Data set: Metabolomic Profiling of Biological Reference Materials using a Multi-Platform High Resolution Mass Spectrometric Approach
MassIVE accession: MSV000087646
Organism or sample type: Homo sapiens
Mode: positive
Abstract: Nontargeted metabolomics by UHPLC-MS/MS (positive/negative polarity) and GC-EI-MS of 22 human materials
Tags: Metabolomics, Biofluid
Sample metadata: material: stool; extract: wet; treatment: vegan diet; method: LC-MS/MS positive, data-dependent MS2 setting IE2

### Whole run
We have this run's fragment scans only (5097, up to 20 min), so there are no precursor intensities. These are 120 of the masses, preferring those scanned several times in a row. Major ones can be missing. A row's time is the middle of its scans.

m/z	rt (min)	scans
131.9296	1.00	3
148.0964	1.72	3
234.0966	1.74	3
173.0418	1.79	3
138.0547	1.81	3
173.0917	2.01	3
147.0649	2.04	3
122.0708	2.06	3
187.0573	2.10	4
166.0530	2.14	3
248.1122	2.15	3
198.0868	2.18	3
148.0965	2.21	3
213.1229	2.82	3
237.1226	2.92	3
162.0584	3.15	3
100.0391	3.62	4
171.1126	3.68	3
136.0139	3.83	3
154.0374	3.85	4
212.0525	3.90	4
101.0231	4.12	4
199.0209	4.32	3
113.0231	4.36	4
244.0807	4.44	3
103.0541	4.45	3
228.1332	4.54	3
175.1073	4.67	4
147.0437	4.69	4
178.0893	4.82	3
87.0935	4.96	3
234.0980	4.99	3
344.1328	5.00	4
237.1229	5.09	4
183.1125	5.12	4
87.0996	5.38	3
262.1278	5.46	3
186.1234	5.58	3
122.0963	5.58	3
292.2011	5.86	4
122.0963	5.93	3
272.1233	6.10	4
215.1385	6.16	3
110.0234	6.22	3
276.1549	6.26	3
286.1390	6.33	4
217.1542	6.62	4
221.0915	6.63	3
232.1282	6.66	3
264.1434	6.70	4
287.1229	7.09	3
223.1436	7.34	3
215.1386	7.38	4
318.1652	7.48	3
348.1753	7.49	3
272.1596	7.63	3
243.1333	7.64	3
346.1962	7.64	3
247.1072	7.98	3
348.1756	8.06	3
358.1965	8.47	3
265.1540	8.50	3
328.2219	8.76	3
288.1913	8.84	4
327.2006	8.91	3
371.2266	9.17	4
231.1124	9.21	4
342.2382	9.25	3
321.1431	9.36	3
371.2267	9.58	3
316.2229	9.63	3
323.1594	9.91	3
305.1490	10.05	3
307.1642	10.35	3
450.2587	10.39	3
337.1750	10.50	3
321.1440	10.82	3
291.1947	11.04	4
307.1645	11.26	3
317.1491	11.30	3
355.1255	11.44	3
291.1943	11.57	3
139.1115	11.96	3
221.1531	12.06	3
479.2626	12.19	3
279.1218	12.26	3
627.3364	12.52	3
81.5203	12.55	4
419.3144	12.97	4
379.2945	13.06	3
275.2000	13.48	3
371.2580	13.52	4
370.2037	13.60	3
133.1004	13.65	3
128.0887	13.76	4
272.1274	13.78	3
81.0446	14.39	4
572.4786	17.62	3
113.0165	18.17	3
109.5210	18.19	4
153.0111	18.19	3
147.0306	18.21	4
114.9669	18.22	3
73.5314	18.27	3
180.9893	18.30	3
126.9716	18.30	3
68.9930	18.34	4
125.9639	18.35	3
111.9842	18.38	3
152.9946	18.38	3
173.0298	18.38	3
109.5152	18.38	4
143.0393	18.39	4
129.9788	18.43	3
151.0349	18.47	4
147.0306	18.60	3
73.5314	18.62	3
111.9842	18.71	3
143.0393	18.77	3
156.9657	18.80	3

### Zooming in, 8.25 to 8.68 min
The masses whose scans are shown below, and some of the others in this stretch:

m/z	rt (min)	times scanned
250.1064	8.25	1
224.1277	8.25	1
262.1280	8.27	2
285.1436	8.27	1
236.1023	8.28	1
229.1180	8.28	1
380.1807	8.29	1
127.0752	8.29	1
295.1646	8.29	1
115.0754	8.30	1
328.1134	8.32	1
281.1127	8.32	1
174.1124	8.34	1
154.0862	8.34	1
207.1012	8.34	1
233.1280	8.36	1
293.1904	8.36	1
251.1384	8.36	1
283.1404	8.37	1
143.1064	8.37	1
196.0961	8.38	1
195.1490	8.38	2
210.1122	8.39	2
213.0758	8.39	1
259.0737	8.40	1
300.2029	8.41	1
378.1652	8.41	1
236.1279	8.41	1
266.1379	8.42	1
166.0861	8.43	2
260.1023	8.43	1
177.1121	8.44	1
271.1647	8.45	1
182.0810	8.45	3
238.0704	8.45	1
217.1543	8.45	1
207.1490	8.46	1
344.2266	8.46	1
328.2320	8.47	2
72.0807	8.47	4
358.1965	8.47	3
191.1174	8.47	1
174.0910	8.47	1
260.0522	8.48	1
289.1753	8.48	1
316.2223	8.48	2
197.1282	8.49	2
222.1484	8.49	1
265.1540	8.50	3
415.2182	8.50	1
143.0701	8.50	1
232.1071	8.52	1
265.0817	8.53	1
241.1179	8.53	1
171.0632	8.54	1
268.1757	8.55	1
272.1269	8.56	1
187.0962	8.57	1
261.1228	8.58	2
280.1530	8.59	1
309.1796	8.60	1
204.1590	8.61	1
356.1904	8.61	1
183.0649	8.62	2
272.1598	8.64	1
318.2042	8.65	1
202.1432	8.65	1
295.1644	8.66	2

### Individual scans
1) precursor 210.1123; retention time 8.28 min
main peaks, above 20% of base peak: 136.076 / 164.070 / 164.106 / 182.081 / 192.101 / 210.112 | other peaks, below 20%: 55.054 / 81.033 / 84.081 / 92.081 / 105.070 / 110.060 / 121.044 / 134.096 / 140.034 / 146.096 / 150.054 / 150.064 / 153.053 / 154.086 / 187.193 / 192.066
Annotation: Ion C11H16NO3+, likely [M+H]+ of C11H15NO3; structure open.
Fragment ions:
  55.054: C4H7+
  81.033: C5H5O+
  84.081: C5H10N+
  105.070: C8H9+
  110.060: C6H8NO+
  134.096: C9H12N+ loss of C2H4O3
  136.076: C8H10NO+ loss of C3H6O2
  140.034: C6H6NO3+ loss of C5H10
  146.096: C10H12N+ loss of CH2O2 + H2O
  150.054: C8H8NO2+ loss of C3H8O
  154.086: C8H12NO2+ loss of C3H4O
  164.070: C9H10NO2+ loss of C2H6O
  164.106: C10H14NO+ loss of CH2O2
  182.081: C9H12NO3+ loss of C2H4
  192.101: C11H14NO2+ loss of H2O
  210.112: C11H16NO3+ (precursor)
Chance of each structure for C11H15NO3 [M+H]+:
  3-hydroxy-2-(2-phenylethylamino)propanoic acid, O=C(O)C(CO)NCCc1ccccc1 17%
  p-Lactophenetide, CCOc1ccc(NC(=O)C(C)O)cc1 3%
  something else 80%

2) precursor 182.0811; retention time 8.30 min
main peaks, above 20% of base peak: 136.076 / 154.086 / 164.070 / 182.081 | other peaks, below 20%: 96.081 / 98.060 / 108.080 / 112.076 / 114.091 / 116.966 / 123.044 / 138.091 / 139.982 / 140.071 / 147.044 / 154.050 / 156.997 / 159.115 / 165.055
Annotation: Composition C9H12NO3+; not identified further.
Fragment ions:
  98.060: C5H8NO+ loss of C4H4O2
  108.080: C7H10N+ loss of C2H2O3
  123.044: C7H7O2+ loss of C2H5NO
  136.076: C8H10NO+ loss of CH2O2
  154.086: C8H12NO2+ loss of CO
  164.070: C9H10NO2+ loss of H2O
  165.055: C9H9O3+ loss of NH3
  182.081: C9H12NO3+ (precursor)

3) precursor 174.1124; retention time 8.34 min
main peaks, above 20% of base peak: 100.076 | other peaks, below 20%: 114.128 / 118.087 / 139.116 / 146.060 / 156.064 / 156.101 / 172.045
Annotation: Ion C8H16NO3+, likely [M+H]+ of C8H15NO3; structure open.
Fragment ions:
  100.076: C5H10NO+ loss of C3H6O2
  118.087: C5H12NO2+ loss of C3H4O
  156.101: C8H14NO2+ loss of H2O

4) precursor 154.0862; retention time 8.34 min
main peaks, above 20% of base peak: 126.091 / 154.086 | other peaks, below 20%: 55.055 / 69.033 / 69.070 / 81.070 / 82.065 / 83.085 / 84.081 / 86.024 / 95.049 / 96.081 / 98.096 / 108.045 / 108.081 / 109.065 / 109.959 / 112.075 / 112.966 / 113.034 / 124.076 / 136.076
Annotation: Composition C8H12NO2+; not identified further.
Fragment ions:
  55.055: C4H7+ loss of C4H5NO2
  69.033: C4H5O+ loss of C4H7NO
  69.070: C5H9+ loss of C3H3NO2
  81.070: C6H9+ loss of C2H3NO2
  82.065: C5H8N+ loss of C3H4O2
  83.085: C6H11+ loss of C2HNO2
  84.081: C5H10N+ loss of C3H2O2
  86.024: C3H4NO2+ loss of C5H8
  95.049: C6H7O+ loss of C2H5NO
  96.081: C6H10N+ loss of C2H2O2
  98.096: C6H12N+ loss of C2O2
  108.045: C6H6NO+ loss of C2H6O
  108.081: C7H10N+ loss of CH2O2
  109.065: C7H9O+ loss of CH3NO
  112.075: C6H10NO+ loss of C2H2O
  124.076: C7H10NO+ loss of CH2O
  126.091: C7H12NO+ loss of CO
  136.076: C8H10NO+ loss of H2O
  154.086: C8H12NO2+ (precursor)

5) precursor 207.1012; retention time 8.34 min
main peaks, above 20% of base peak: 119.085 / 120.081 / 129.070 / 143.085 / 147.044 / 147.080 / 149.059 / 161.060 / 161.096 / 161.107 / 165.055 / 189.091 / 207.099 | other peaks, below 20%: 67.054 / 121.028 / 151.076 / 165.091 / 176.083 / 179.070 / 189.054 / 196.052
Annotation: Precursor loses H2O to 189.091, C3H6 to 165.055, CH2O2 to 161.096, C2H4O2 to 147.080. Small ions: 165.091 C10H13O2+, 161.107 C10H13N2+, 151.076 C9H11O2+, 129.070 C10H9+, 119.085 C9H11+, 67.054 C5H7+.

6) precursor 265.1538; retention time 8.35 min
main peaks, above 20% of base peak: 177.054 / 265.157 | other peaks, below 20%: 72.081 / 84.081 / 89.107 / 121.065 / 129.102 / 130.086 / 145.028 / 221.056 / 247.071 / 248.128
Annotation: C14H20N2O3, [M+H]+: Feruloylputrescine or an isomer (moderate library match). COc1cc(C=CC(=O)NCCCCN)ccc1O.
Fragment ions:
  72.081: C4H10N+
  89.107: C4H13N2+
  145.028: C9H5O2+
  177.054: C10H9O3+ loss of C4H12N2
  248.128: C14H18NO3+ loss of NH3
  265.157: C14H21N2O3+ (precursor)

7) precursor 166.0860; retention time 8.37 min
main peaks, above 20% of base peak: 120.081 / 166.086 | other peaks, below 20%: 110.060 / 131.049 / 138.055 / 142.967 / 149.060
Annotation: Composition C9H12NO2+; not identified further. Likely class: Carboxylic acids and derivatives. Possibly formed in the source.
Fragment ions:
  120.081: C8H10N+ loss of CH2O2
  138.055: C7H8NO2+ loss of C2H4
  166.086: C9H12NO2+ (precursor)

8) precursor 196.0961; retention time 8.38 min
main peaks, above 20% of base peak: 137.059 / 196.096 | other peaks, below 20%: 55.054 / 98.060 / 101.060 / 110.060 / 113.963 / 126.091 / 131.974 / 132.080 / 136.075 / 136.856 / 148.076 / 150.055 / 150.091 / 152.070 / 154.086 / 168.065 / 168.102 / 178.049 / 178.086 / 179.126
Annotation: Ion formula probably C10H14NO3+.
Fragment ions:
  55.054: C4H7+
  98.060: C5H8NO+ loss of C5H6O2
  101.060: C5H9O2+ loss of C5H5NO
  110.060: C6H8NO+ loss of C4H6O2
  126.091: C7H12NO+ loss of C3H2O2
  132.080: C9H10N+ loss of CH2O2 + H2O
  136.075: C8H10NO+ loss of C2H4O2
  137.059: C8H9O2+ loss of C2H5NO
  148.076: C9H10NO+ loss of CH4O2
  150.055: C8H8NO2+ loss of C2H6O
  150.091: C9H12NO+ loss of CH2O2
  152.070: C8H10NO2+ loss of C2H4O
  154.086: C8H12NO2+ loss of C2H2O
  168.065: C8H10NO3+ loss of C2H4
  168.102: C9H14NO2+ loss of CO
  178.086: C10H12NO2+ loss of H2O
  196.096: C10H14NO3+ (precursor)

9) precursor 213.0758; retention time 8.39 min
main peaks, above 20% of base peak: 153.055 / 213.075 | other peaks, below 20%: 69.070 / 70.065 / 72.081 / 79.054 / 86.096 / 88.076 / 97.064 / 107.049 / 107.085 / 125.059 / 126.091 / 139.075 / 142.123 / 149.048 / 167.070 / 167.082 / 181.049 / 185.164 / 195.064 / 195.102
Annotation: Precursor loses CH4O to 181.049, CH2O2 to 167.070, C2H4O2 to 153.055. Small ions: 167.070 C9H11O3+, 153.055 C8H9O3+, 125.059 C7H9O2+, 107.085 C8H11+, 107.049 C7H7O+, 97.064 C6H9O+, 79.054 C6H7+, 70.065 C4H8N+, 69.070 C5H9+.

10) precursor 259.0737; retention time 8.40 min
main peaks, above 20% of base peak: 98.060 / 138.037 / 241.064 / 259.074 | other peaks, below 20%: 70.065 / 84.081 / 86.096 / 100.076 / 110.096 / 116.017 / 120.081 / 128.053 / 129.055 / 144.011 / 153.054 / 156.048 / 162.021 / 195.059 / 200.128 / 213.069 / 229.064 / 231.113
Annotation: Composition C10H15N2O4S+; not identified further. Likely class: Carboxylic acids and derivatives.
Fragment ions:
  70.065: C4H8N+
  84.081: C5H10N+
  86.096: C5H12N+
  98.060: C5H8NO+
  100.076: C5H10NO+
  110.096: C7H12N+
  116.017: C4H6NOS+
  120.081: C8H10N+
  128.053: C6H10NS+
  129.055: C6H9O3+
  138.037: C7H8NS+
  144.011: C5H6NO2S+
  153.054: C8H9O3+
  156.048: C7H10NOS+
  162.021: C5H8NO3S+ loss of C5H7NO
  195.059: C9H11N2OS+ loss of CH2O2 + H2O
  213.069: C9H13N2O2S+ loss of CH2O2
  229.064: C9H13N2O3S+ loss of CH2O
  241.064: C10H13N2O3S+ loss of H2O
  259.074: C10H15N2O4S+ (precursor)
Chance of each structure for C10H14N2O4S [M+H]+:
  CC12CCC(=O)N1C(C(=O)NCC(=O)O)CS2 20%
  something else 80%

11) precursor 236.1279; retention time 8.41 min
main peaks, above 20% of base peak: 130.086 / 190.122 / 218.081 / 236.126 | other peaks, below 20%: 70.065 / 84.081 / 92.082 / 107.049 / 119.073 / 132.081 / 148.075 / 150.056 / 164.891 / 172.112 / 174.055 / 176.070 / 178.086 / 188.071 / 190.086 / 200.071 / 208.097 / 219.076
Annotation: Precursor loses CH2O2 to 190.122. Small ions: 132.081 C9H10N+, 130.086 C6H12NO2+, 107.049 C7H7O+.

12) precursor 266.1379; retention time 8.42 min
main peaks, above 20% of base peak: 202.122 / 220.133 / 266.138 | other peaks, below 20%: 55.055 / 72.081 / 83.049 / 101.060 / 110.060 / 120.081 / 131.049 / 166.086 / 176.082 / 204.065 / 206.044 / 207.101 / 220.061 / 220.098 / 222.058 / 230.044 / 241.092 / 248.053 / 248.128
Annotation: Composition C14H20NO4+; not identified further. Likely class: Carboxylic acids and derivatives.
Fragment ions:
  55.055: C4H7+
  72.081: C4H10N+
  101.060: C5H9O2+
  110.060: C6H8NO+
  120.081: C8H10N+
  131.049: C9H7O+
  166.086: C9H12NO2+
  202.122: C13H16NO+ loss of CH2O2 + H2O
  204.065: C11H10NO3+
  207.101: C12H15O3+ loss of C2H5NO
  220.133: C13H18NO2+ loss of CH2O2
  248.128: C14H18NO3+ loss of H2O
  266.138: C14H20NO4+ (precursor)

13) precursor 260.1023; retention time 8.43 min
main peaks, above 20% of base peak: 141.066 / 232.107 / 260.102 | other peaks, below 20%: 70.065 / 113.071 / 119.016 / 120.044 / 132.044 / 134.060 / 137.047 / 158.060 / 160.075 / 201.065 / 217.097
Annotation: Ion formula probably C13H14N3O3+.
Fragment ions:
  120.044: C7H6NO+
  132.044: C8H6NO+
  141.066: C6H9N2O2+
  158.060: C10H8NO+
  217.097: C12H13N2O2+ loss of HNCO
  232.107: C12H14N3O2+ loss of CO
  260.102: C13H14N3O3+ (precursor)

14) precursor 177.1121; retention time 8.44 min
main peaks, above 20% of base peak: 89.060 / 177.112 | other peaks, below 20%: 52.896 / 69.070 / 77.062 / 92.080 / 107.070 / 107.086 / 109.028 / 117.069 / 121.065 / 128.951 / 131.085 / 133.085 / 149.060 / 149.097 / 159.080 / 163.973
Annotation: Composition C8H17O4+; not identified further.
Fragment ions:
  69.070: C5H9+
  89.060: C4H9O2+ loss of C4H8O2
  107.070: C4H11O3+ loss of C4H6O
  133.085: C6H13O3+ loss of C2H4O
  177.112: C8H17O4+ (precursor)

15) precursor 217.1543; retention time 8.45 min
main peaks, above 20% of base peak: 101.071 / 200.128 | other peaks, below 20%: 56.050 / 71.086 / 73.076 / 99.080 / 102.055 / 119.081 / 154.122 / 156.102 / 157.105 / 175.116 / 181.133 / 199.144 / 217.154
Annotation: Ion C10H21N2O3+, likely [M+H]+ of C10H20N2O3; structure open.
Fragment ions:
  56.050: C3H6N+
  71.086: C5H11+
  99.080: C6H11O+
  101.071: C4H9N2O+
  119.081: C4H11N2O2+ loss of C6H10O
  154.122: C9H16NO+ loss of CH5NO2
  181.133: C10H17N2O+ loss of 2 H2O
  199.144: C10H19N2O2+ loss of H2O
  200.128: C10H18NO3+ loss of NH3
  217.154: C10H21N2O3+ (precursor)
Chance of each structure for C10H20N2O3 [M+H]+:
  CCCCCC(=O)NC(CCN)C(=O)O (in silico) 22%
  something else 78%

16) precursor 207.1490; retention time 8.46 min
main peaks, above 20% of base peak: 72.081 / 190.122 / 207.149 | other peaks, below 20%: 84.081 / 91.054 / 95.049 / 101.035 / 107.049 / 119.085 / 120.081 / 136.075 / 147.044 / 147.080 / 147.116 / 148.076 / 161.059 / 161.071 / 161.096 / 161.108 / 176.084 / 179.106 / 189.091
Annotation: Ion C12H19N2O+, likely [M+H]+ of C12H18N2O; structure open.
Fragment ions:
  72.081: C4H10N+
  91.054: C7H7+
  107.049: C7H7O+
  119.085: C9H11+ loss of C3H8N2O
  120.081: C8H10N+ loss of C4H9NO
  136.075: C8H10NO+ loss of C4H9N
  147.080: C10H11O+ loss of C2H8N2
  161.096: C11H13O+ loss of CH6N2
  190.122: C12H16NO+ loss of NH3
  207.149: C12H19N2O+ (precursor)
Chance of each structure for C12H18N2O [M+H]+:
  N-(4-aminobutyl)-2-phenylacetamide, NCCCCNC(=O)Cc1ccccc1 (in silico) 22%
  something else 78%

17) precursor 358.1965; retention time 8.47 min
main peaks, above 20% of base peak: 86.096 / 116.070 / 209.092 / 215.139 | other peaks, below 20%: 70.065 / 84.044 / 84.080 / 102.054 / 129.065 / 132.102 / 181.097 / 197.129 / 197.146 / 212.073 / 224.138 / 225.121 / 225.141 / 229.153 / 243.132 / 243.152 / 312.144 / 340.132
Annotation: Ion C16H28N3O6+, likely [M+H]+ of C16H27N3O6; structure open. Likely class: Carboxylic acids and derivatives.
Fragment ions:
  70.065: C4H8N+
  84.080: C5H10N+
  86.096: C5H12N+
  116.070: C5H10NO2+
  129.065: C5H9N2O2+
  132.102: C6H14NO2+
  181.097: C9H13N2O2+
  197.129: C10H17N2O2+
  209.092: C10H13N2O3+
  215.139: C10H19N2O3+

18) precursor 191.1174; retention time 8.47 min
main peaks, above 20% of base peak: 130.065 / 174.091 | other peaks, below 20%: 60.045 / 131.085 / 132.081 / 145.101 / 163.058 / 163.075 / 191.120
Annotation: Likely Tryptophanol, NC(CO)Cc1c[nH]c2ccccc12 (C11H14N2O, [M+H]+).
Fragment ions:
  60.045: C2H6NO+
  130.065: C9H8N+ indolylmethyl (quinolinium)
  132.081: C9H10N+ (piece *Cc1c[nH]c2ccccc12)
  174.091: C11H12NO+ loss of NH3
Chance of each structure for C11H14N2O [M+H]+:
  Tryptophanol, NC(CO)Cc1c[nH]c2ccccc12 71%
  something else 29%

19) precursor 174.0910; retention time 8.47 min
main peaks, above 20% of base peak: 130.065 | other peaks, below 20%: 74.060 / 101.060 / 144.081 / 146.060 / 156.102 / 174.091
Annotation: Appears at about the same time as scan 18, and together they fit one molecule, C11H14N2O, as [M+H]+ there and [M+H-NH3]+ here. That would make the ion C11H12NO+.
Fragment ions:
  130.065: C9H8N+ loss of C2H4O
  144.081: C10H10N+ loss of CH2O
  174.091: C11H12NO+ (precursor)

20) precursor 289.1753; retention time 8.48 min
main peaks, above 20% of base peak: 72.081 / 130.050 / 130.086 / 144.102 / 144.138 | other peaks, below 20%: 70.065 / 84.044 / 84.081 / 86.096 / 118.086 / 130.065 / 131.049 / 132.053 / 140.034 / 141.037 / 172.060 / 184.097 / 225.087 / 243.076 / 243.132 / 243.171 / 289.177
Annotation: Ion C13H25N2O5+, likely [M+H]+ of C13H24N2O5; structure open.
Fragment ions:
  72.081: C4H10N+
  84.081: C5H10N+
  118.086: C5H12NO2+
  130.050: C5H8NO3+
  130.086: C6H12NO2+
  131.049: C9H7O+
  140.034: C6H6NO3+
  144.102: C7H14NO2+
  144.138: C8H18NO+
  172.060: C7H10NO4+
  184.097: C9H14NO3+
  243.171: C12H23N2O3+ loss of CH2O2
  289.177: C13H25N2O5+ (precursor)

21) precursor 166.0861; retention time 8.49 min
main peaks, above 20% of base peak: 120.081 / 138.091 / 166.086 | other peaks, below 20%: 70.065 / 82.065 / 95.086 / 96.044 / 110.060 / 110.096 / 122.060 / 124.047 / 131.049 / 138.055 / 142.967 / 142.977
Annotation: Composition C9H12NO2+; not identified further.
Fragment ions:
  110.096: C7H12N+ loss of C2O2
  120.081: C8H10N+ loss of CH2O2
  122.060: C7H8NO+ loss of C2H4O
  138.091: C8H12NO+ loss of CO
  166.086: C9H12NO2+ (precursor)

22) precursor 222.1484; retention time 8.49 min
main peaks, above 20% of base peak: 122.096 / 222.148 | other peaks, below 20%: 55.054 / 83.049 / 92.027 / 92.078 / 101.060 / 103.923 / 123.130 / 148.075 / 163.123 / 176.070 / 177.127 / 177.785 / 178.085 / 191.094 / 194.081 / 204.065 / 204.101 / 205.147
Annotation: Composition C13H20NO2+; not identified further.
Fragment ions:
  55.054: C4H7+
  83.049: C5H7O+
  101.060: C5H9O2+
  122.096: C8H12N+
  222.148: C13H20NO2+ (precursor)

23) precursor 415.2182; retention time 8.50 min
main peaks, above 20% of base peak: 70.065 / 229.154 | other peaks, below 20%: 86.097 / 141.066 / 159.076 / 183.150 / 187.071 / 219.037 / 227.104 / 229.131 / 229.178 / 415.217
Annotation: Ion C18H31N4O7+, likely [M+H]+ of C18H30N4O7; structure open.
Fragment ions:
  70.065: C4H8N+
  141.066: C6H9N2O2+
  159.076: C6H11N2O3+
  187.071: C7H11N2O4+
  229.154: C11H21N2O3+
  415.217: C18H31N4O7+ (precursor)

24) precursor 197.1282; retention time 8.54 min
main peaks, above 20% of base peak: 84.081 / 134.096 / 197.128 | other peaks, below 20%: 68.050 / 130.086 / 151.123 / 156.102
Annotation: Composition C10H17N2O2+; not identified further. Likely class: Carboxylic acids and derivatives.
Fragment ions:
  84.081: C5H10N+
  130.086: C6H12NO2+ loss of C4H5N
  134.096: C9H12N+ loss of CH5NO2
  197.128: C10H17N2O2+ (precursor)

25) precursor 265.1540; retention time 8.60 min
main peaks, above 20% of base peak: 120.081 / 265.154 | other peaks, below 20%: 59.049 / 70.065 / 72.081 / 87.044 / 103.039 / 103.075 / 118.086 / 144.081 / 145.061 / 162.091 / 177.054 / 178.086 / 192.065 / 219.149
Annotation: Composition C14H21N2O3+; not identified further.
Fragment ions:
  59.049: C3H7O+
  103.039: C4H7O3+
  103.075: C5H11O2+
  120.081: C8H10N+
  144.081: C10H10N+
  145.061: C5H9N2O3+
  162.091: C10H12NO+
  178.086: C10H12NO2+ loss of C4H9NO
  192.065: C10H10NO3+ loss of C4H11N
  219.149: C13H19N2O+ loss of CH2O2
  265.154: C14H21N2O3+ (precursor)

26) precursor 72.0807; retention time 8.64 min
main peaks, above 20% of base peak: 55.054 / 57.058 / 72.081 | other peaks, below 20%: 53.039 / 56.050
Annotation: Composition C4H10N+; not identified further.
Fragment ions:
  55.054: C4H7+ loss of NH3
  72.081: C4H10N+ (precursor)

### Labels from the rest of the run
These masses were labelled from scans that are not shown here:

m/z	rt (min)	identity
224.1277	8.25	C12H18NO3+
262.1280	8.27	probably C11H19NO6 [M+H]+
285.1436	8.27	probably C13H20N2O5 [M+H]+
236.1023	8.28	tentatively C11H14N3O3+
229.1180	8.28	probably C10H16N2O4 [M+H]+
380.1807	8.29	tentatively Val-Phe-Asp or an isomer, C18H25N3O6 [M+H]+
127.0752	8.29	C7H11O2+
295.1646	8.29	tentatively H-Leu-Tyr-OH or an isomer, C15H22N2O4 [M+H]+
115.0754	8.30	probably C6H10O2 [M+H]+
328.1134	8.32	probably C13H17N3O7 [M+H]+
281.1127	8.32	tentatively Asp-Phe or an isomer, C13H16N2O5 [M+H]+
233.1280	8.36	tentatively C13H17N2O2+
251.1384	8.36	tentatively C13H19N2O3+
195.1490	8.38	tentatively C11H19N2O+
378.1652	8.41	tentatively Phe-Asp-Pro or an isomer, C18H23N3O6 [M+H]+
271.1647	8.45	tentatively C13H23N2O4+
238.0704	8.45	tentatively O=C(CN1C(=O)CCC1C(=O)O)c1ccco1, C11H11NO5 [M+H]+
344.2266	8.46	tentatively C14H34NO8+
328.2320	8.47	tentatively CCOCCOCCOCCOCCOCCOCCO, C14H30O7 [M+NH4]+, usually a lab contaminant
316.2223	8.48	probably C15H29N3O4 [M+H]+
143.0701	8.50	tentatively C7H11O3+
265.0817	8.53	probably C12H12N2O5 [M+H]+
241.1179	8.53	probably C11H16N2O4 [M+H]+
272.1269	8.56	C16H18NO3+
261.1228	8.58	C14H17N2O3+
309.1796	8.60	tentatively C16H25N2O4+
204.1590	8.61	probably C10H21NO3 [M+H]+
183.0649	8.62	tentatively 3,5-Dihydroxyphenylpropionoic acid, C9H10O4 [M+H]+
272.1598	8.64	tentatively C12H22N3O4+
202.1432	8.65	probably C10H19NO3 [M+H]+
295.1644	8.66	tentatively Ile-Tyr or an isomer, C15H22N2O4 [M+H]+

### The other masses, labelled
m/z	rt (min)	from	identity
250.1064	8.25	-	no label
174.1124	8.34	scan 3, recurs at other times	probably C8H15NO3 [M+H]+ (perhaps background, or a peak's tail)
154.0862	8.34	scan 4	C8H12NO2+
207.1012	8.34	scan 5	no label
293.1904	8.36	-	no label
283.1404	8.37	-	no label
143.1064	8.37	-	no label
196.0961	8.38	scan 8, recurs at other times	tentatively C10H14NO3+ (perhaps background, or a peak's tail)
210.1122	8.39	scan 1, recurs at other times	probably C11H15NO3 [M+H]+ (perhaps background, or a peak's tail)
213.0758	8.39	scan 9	no label
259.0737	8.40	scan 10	C10H15N2O4S+
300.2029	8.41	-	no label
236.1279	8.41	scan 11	no label
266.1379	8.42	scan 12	C14H20NO4+
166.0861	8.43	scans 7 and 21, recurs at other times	C9H12NO2+ (perhaps background, or a peak's tail)
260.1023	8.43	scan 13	tentatively C13H14N3O3+
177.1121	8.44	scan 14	C8H17O4+
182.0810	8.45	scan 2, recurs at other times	C9H12NO3+ (perhaps background, or a peak's tail)
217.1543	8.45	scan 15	probably C10H20N2O3 [M+H]+
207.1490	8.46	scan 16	probably C12H18N2O [M+H]+
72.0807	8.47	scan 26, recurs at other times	C4H10N+ (perhaps background, or a peak's tail)
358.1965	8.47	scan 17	probably C16H27N3O6 [M+H]+
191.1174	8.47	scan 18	likely Tryptophanol, C11H14N2O [M+H]+
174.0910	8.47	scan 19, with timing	probably [M+H-NH3]+ of the molecule that gives 191.1174 (likely Tryptophanol)
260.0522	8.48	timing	probably [M+Na]+ of the molecule that gives 238.0704 (tentatively O=C(CN1C(=O)CCC1C(=O)O)c1ccco1)
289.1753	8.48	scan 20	probably C13H24N2O5 [M+H]+
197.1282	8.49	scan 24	C10H17N2O2+
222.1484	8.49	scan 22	C13H20NO2+
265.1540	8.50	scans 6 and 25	tentatively Feruloylputrescine or an isomer, C14H20N2O3 [M+H]+
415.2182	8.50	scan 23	probably C18H30N4O7 [M+H]+
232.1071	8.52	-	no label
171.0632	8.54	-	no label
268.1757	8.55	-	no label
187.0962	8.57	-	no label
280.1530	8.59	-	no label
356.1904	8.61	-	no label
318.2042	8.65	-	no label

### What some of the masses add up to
- At 8.45 min, 2 masses probably come from one molecule, tentatively O=C(CN1C(=O)CCC1C(=O)O)c1ccco1 (C11H11NO5): 238.0704 [M+H]+ and 260.0522 [M+Na]+.
- At 8.47 min, 2 masses probably come from one molecule, likely Tryptophanol (C11H14N2O): 191.1174 [M+H]+ and 174.0910 [M+H-NH3]+.